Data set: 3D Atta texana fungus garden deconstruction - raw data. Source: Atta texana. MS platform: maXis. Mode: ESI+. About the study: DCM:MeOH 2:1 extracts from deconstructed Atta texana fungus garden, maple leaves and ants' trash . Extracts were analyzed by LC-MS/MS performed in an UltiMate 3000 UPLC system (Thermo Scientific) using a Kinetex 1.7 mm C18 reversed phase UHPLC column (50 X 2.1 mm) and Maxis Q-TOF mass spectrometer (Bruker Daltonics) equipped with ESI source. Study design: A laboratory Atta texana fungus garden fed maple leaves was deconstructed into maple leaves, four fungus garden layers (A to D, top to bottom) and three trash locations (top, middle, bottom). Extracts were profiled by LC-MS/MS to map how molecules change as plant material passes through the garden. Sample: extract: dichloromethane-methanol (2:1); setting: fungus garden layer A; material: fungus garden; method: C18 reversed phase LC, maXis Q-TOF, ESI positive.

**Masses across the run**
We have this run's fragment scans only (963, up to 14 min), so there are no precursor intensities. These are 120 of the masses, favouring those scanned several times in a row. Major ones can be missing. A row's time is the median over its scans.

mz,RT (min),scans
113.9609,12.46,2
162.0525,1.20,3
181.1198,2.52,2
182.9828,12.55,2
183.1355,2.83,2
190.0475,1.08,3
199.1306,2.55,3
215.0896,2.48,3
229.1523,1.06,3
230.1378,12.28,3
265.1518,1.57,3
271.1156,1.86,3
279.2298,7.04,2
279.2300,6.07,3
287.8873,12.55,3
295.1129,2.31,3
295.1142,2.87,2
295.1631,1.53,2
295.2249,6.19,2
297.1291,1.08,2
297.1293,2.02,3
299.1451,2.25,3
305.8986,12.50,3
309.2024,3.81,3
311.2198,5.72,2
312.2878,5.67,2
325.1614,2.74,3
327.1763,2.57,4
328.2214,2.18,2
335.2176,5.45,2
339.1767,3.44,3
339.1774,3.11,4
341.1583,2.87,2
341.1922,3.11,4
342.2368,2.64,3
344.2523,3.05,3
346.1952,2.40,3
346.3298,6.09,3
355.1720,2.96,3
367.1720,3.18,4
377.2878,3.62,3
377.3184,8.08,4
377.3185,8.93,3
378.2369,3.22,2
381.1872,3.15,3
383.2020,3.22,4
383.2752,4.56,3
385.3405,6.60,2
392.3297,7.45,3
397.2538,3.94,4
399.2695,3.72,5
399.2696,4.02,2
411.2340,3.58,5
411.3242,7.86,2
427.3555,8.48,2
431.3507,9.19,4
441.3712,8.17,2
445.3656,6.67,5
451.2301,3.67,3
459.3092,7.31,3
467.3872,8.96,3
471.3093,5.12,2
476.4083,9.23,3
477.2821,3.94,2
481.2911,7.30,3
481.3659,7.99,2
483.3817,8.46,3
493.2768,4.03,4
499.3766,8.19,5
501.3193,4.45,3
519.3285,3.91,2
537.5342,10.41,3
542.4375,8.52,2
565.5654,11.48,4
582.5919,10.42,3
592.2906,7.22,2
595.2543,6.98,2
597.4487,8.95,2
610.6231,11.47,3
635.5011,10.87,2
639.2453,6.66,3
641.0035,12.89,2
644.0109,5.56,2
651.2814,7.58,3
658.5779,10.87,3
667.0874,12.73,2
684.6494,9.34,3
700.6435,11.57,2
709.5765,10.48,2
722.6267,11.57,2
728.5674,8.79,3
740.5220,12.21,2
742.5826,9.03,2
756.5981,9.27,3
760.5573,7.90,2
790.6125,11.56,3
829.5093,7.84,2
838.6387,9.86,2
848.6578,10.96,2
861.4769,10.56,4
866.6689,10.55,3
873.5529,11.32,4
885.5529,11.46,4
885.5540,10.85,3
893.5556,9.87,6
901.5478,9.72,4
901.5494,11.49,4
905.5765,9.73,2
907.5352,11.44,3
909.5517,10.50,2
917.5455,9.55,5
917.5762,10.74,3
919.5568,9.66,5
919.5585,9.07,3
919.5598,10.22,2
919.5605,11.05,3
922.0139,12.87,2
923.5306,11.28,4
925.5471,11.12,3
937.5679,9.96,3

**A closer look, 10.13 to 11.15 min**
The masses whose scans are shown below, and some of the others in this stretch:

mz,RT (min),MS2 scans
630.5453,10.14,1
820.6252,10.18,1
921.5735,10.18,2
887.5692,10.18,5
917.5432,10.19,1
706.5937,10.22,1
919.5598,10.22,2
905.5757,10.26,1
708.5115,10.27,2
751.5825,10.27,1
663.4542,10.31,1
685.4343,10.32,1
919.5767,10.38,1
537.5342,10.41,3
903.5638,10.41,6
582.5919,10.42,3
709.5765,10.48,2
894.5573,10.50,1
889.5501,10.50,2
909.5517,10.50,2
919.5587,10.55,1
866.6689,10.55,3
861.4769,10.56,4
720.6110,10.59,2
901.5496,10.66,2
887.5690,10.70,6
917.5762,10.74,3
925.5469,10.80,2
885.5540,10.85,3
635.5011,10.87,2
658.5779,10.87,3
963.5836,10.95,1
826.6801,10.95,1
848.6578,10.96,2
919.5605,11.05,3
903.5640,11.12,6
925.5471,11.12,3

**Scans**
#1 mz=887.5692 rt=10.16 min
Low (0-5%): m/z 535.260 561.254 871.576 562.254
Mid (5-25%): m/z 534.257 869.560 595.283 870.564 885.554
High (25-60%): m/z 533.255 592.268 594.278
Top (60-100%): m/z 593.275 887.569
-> Assigned product ions: 593.275 C35H37N4O5+, 533.255 C33H33N4O3+. Ion C55H75N4O6+, likely [M+H]+ of C55H74N4O6; structure open. Class: Tetrapyrroles and derivatives.

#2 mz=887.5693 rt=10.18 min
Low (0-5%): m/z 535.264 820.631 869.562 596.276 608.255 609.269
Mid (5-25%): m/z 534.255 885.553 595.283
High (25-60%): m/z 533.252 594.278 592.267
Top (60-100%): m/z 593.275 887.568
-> Assigned ions: 593.275 C35H37N4O5+, 592.267 C37H38NO6+. Ion C55H75N4O6+, likely [M+H]+ of C55H74N4O6; structure open. Class: Tetrapyrroles and derivatives.

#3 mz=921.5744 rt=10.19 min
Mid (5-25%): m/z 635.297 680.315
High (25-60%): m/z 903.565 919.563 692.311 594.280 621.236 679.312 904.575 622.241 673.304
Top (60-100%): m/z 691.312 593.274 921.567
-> Precursor loses H2O to 903.565. Assigned product ions: 903.565 C55H75N4O7+, 679.312 C39H43N4O7+, 622.241 C37H36NO8+, 593.274 C35H37N4O5+. Tentative composition C55H77N4O8+.

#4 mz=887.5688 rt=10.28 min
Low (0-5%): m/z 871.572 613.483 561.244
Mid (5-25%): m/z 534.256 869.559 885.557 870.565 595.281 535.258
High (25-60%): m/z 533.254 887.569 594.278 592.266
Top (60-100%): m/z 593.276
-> Fragment formulas: 593.276 C35H37N4O5+, 533.254 C33H33N4O3+. Ion C55H75N4O6+, likely [M+H]+ of C55H74N4O6; structure open.

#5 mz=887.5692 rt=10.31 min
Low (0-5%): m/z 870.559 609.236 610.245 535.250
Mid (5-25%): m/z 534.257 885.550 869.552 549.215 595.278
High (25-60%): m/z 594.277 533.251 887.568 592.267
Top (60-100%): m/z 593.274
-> Assigned product ions: 593.274 C35H37N4O5+, 592.267 C37H38NO6+, 549.215 C32H29N4O5+. Ion C55H75N4O6+, likely [M+H]+ of C55H74N4O6; structure open.

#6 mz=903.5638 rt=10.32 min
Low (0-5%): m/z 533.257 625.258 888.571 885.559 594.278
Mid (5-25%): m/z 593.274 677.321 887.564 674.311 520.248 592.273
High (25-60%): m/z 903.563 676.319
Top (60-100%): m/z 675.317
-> Ion C55H75N4O7+, likely [M+H]+ of C55H74N4O7; structure open. A better scan would help confirm this.

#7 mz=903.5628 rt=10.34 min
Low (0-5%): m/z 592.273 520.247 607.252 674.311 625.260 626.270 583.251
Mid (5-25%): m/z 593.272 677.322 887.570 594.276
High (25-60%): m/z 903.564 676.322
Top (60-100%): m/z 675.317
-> Ion C55H75N4O7+, likely [M+H]+ of C55H74N4O7; structure open. A better scan would help confirm this.
Possible structures for C55H74N4O7 [M+H]+ (probability):
CCC1=C(C)C2=NC1=CC1=C(C)C3=C(O)C(O)(C(=O)OC)C(=C4NC(=CC5=NC(=C2)C(C(C)=O)=C5C)C(C)C4CCC(=O)OCC=C(C)CCCC(C)CCCC(C)CCCC(C)C)C3=N1: 0.05
C=Cc1c(C)c2cc3nc(c4c5nc(cc6[nH]c(cc1[nH]2)c(C)c6CC)C(C)=C5C(=O)OC4(O)C(=O)OC)C(CCC(=O)OCC=C(C)CCCC(C)CCCC(C)CCCC(C)C)C3C: 0.05
something else: 0.90

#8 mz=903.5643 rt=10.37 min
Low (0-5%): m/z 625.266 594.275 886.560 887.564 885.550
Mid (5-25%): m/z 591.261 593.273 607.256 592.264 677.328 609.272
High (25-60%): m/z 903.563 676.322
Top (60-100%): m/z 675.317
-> Ion C55H75N4O7+, likely [M+H]+ of C55H74N4O7; structure open. A better scan would help confirm this.

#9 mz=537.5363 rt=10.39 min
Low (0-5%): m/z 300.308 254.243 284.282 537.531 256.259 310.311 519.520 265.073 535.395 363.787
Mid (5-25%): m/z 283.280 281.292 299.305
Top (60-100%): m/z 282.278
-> Peaks explained: 299.305 C18H39N2O+, 282.278 C18H36NO+. [M+H]+ of C34H68N2O2; a weak lead is N-[2-(hexadecanoylamino)ethyl]hexadecanamide, CCCCCCCCCCCCCCCC(=O)NCCNC(=O)CCCCCCCCCCCCCCC or something close to it.

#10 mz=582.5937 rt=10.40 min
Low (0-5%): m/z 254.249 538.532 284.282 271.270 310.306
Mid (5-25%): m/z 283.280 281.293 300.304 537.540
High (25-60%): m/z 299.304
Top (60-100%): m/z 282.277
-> Tentative composition C36H76N3O2+. A better scan would help confirm this.

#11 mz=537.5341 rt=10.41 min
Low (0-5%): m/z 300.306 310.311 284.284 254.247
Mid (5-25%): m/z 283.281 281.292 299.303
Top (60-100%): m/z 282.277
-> Ranked ion formulas (unconfirmed): C34H69N2O2+, score 0.35. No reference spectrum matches.

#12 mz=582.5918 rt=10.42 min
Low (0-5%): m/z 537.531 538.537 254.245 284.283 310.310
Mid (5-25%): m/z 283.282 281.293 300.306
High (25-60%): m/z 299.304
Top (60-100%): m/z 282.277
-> Tentative composition C36H76N3O2+. A better scan would help confirm this.

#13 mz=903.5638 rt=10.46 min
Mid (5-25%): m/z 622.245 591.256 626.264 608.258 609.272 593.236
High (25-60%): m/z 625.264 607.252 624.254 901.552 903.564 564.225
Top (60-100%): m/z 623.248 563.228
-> Fragment formulas: 625.264 C35H37N4O7+, 623.248 C35H35N4O7+, 563.228 C33H31N4O5+. Ion C55H75N4O7+, likely [M+H]+ of C55H74N4O7; structure open.
Possible structures for C55H74N4O7 [M+H]+ (probability):
CCC1=C(C)C2=NC1=CC1=C(C)C3=C(O)C(O)(C(=O)OC)C(=C4NC(=CC5=NC(=C2)C(C(C)=O)=C5C)C(C)C4CCC(=O)OCC=C(C)CCCC(C)CCCC(C)CCCC(C)C)C3=N1: 0.07
C=Cc1c(C)c2cc3nc(c4c5nc(cc6[nH]c(cc1[nH]2)c(C)c6CC)C(C)=C5C(=O)OC4(O)C(=O)OC)C(CCC(=O)OCC=C(C)CCCC(C)CCCC(C)CCCC(C)C)C3C: 0.06
something else: 0.87

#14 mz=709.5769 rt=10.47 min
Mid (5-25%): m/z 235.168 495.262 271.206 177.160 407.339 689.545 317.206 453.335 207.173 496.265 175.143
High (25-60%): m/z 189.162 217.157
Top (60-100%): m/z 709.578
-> Ion formula C46H77O5+; adduct and structure open. A better scan would help confirm this.

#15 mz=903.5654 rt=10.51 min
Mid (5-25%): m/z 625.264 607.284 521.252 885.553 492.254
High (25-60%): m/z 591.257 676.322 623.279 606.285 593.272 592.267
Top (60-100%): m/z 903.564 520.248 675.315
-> Precursor loses H2O to 885.553. Fragments: 675.315 C40H43N4O6+, 606.285 C38H40NO6+, 591.257 C35H35N4O5+, 520.248 C34H34NO4+. Ion C55H75N4O7+, likely [M+H]+ of C55H74N4O7; structure open.

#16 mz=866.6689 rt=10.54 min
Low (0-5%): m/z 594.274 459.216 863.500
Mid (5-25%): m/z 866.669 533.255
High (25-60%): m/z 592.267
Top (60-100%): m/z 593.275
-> Tentative composition C48H93NNaO10+. Another ion of the same compound would help confirm this. Much of the strong signal is not assigned to this ion.

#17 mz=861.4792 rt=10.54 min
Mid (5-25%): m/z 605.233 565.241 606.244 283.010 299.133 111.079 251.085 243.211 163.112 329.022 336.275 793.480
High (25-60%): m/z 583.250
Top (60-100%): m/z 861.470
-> Fragments with one fitting formula: 163.112 C11H15O+. No confident formula. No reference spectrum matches.

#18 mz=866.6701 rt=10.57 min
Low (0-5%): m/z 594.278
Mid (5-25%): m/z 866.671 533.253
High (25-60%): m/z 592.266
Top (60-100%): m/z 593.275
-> Ion formula C48H93NNaO10+; adduct and structure open. Another ion of the same compound would help confirm this. Much of the strong signal is not assigned to this ion.

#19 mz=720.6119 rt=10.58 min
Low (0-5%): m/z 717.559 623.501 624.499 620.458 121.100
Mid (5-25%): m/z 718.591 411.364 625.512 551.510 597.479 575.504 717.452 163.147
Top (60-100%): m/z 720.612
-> Peaks explained: 575.504 C37H67O4+, 163.147 C12H19+. Tentative composition C44H82NO6+.

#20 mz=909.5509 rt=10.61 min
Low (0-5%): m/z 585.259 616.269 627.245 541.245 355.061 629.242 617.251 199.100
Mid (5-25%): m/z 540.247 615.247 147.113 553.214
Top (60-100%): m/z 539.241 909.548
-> Ion C55H74N4NaO6+, likely [M+Na]+ of C55H74N4O6; structure open. Class: Tetrapyrroles and derivatives. Another ion of the same compound would help confirm this.

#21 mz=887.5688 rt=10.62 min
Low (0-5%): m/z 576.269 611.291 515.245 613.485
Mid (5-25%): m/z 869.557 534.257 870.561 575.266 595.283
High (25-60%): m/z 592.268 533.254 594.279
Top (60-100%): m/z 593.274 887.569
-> Ion C55H75N4O6+, likely [M+H]+ of C55H74N4O6; structure open. Class: Tetrapyrroles and derivatives.

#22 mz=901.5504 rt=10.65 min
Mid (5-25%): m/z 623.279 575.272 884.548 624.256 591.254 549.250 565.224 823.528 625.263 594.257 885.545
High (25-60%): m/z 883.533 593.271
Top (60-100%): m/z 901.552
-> Tentative composition C55H73N4O7+. A better scan would help confirm this.

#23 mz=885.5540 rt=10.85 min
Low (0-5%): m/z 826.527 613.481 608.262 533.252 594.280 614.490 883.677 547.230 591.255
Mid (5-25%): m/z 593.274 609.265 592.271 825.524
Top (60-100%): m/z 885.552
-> Ion C55H73N4O6+, likely [M+H]+ of C55H72N4O6; structure open. A better scan would help confirm this.
Possible structures for C55H72N4O6 [M+H]+ (probability):
Pheophytin-b, C=Cc1c(C)c2cc3nc(c4c5[nH]c(cc6nc(cc1[nH]2)C(C=O)=C6CC)c(C)c5C(=O)C4C(=O)OC)C(CCC(=O)OCC=C(C)CCCC(C)CCCC(C)CCCC(C)C)C3C: 0.15
C=CC1=C(C)c2cc3[nH]c(c4c5nc(cc6[nH]c(cc1n2)c(C=O)c6CC)C(C)=C5C(=O)C4C(=O)OC)C(CCC(=O)OCC=C(C)CCCC(C)CCCC(C)CCCC(C)C)C3C: 0.07
CCC1=C(C)c2cc3[nH]c(cc4nc(c5c6[nH]c(cc1n2)c(C)c6C(O)=C5C(=O)OC)C(CCC(=O)OCC=C(C)CCCC(C)CCCC(C)CCCC(C)C)=C4C)c(C)c3C(C)=O: 0.03
CCC1=C(C)c2cc3[nH]c(cc4nc(c5c6[nH]c(cc1n2)c(C)c6C(=O)C=5C(=O)OC)C(CCC(=O)OCC=C(C)CCCC(C)CCCC(C)CCCC(C)C)=C4C)c(C)c3=C(C)O: 0.03
something else: 0.72

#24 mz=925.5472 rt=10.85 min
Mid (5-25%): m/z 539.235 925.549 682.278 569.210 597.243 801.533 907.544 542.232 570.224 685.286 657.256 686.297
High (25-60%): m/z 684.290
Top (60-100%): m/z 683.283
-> Tentative composition C55H74N4NaO7+. Another ion of the same compound would help confirm this.

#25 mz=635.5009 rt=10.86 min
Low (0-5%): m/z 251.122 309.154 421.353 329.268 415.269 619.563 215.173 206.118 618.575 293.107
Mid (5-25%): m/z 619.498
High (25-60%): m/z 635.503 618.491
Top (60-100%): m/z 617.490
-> Precursor loses H2O to 617.490. Ranked ion formulas (unconfirmed): C34H71N2O6S+, score 0.63. If right, neutral C34H70N2O6S, [M+H]+. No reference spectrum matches.

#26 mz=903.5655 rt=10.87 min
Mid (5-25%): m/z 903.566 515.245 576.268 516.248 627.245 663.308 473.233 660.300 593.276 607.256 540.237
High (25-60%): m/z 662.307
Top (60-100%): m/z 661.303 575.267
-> Tentative composition C55H75N4O7+. A better scan would help confirm this.

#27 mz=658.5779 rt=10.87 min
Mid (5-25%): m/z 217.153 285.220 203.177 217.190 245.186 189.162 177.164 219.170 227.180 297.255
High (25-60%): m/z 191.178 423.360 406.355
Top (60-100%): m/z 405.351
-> No confident formula. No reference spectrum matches.

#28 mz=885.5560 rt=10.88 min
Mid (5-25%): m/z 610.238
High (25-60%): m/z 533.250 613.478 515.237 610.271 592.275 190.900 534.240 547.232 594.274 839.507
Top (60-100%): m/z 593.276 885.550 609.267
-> Tentative composition C55H73N4O6+. A better scan would help confirm this.
Possible structures for C55H72N4O6 [M+H]+ (probability):
CC=C1c2cc3[nH]c4c(c3C)C(=O)C(C(=O)OC)=c4c3nc(cc4[nH]c(cc(n2)C1C)c(=C(C)O)c4C)C(C)C3CCC(=O)OCC=C(C)CCCC(C)CCCC(C)CCC=C(C)C: 0.09
CCC1c2cc3[nH]c4c(c3C)C(=O)C(C(=O)OC)=c4c3nc(cc4[nH]c(cc(n2)C1C)c(=C(C)O)c4C)C(C)C3CCC(=O)OCC=C(C)CCCC(C)CCC=C(C)CCC=C(C)C: 0.06
Pheophytin-b, C=Cc1c(C)c2cc3nc(c4c5[nH]c(cc6nc(cc1[nH]2)C(C=O)=C6CC)c(C)c5C(=O)C4C(=O)OC)C(CCC(=O)OCC=C(C)CCCC(C)CCCC(C)CCCC(C)C)C3C: 0.05
CC=C1c2cc3[nH]c4c(c5nc(cc6[nH]c(cc(n2)C1C)c(C(C)=O)c6C)C(C)C5CCC(=O)OCC=C(C)CCCC(C)CCCC(C)CCC=C(C)C)C(C(=O)OC)=C(O)c4c3C: 0.04
something else: 0.76

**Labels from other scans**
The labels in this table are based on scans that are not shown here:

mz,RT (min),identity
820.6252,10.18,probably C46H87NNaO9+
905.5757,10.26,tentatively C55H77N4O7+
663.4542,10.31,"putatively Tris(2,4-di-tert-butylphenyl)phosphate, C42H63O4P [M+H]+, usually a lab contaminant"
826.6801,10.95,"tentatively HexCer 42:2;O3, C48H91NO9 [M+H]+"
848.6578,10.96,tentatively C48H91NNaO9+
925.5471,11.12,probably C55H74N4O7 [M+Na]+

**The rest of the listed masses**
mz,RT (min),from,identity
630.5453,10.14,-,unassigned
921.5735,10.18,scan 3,tentatively C55H77N4O8+
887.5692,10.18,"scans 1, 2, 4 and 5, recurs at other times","probably C55H74N4O6 [M+H]+ (perhaps background, or a peak's tail)"
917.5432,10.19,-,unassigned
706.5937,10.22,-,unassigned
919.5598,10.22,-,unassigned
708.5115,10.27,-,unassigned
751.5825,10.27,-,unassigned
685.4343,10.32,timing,"probably [M+Na]+ of the molecule that gives 663.4542 (putatively Tris(2,4-di-tert-butylphenyl)phosphate), usually a lab contaminant"
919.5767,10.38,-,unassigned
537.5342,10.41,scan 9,"tentatively N-[2-(hexadecanoylamino)ethyl]hexadecanamide or an isomer, C34H68N2O2 [M+H]+, usually a lab contaminant"
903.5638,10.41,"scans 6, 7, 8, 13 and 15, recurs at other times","probably C55H74N4O7 [M+H]+ (perhaps background, or a peak's tail)"
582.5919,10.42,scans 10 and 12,tentatively C36H76N3O2+
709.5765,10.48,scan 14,probably C46H77O5+
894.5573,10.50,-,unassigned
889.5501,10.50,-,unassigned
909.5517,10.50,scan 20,probably C55H74N4O6 [M+Na]+
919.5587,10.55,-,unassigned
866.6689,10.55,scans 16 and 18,tentatively C48H93NNaO10+ (the spectrum may be mixed)
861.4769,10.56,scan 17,unassigned
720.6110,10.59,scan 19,tentatively C44H82NO6+
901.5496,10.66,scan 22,tentatively C55H73N4O7+
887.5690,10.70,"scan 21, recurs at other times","probably C55H74N4O6 [M+H]+ (perhaps background, or a peak's tail)"
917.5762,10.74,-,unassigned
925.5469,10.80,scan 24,tentatively C55H74N4NaO7+
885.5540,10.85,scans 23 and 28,probably C55H72N4O6 [M+H]+
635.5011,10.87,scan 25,unassigned
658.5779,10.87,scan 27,unassigned
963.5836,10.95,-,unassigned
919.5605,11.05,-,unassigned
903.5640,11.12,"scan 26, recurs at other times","tentatively C55H75N4O7+ (perhaps background, or a peak's tail)"

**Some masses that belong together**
- At 10.31 min, 2 masses probably come from one molecule, putatively Tris(2,4-di-tert-butylphenyl)phosphate (C42H63O4P), usually a lab contaminant: 663.4542 [M+H]+ and 685.4343 [M+Na]+.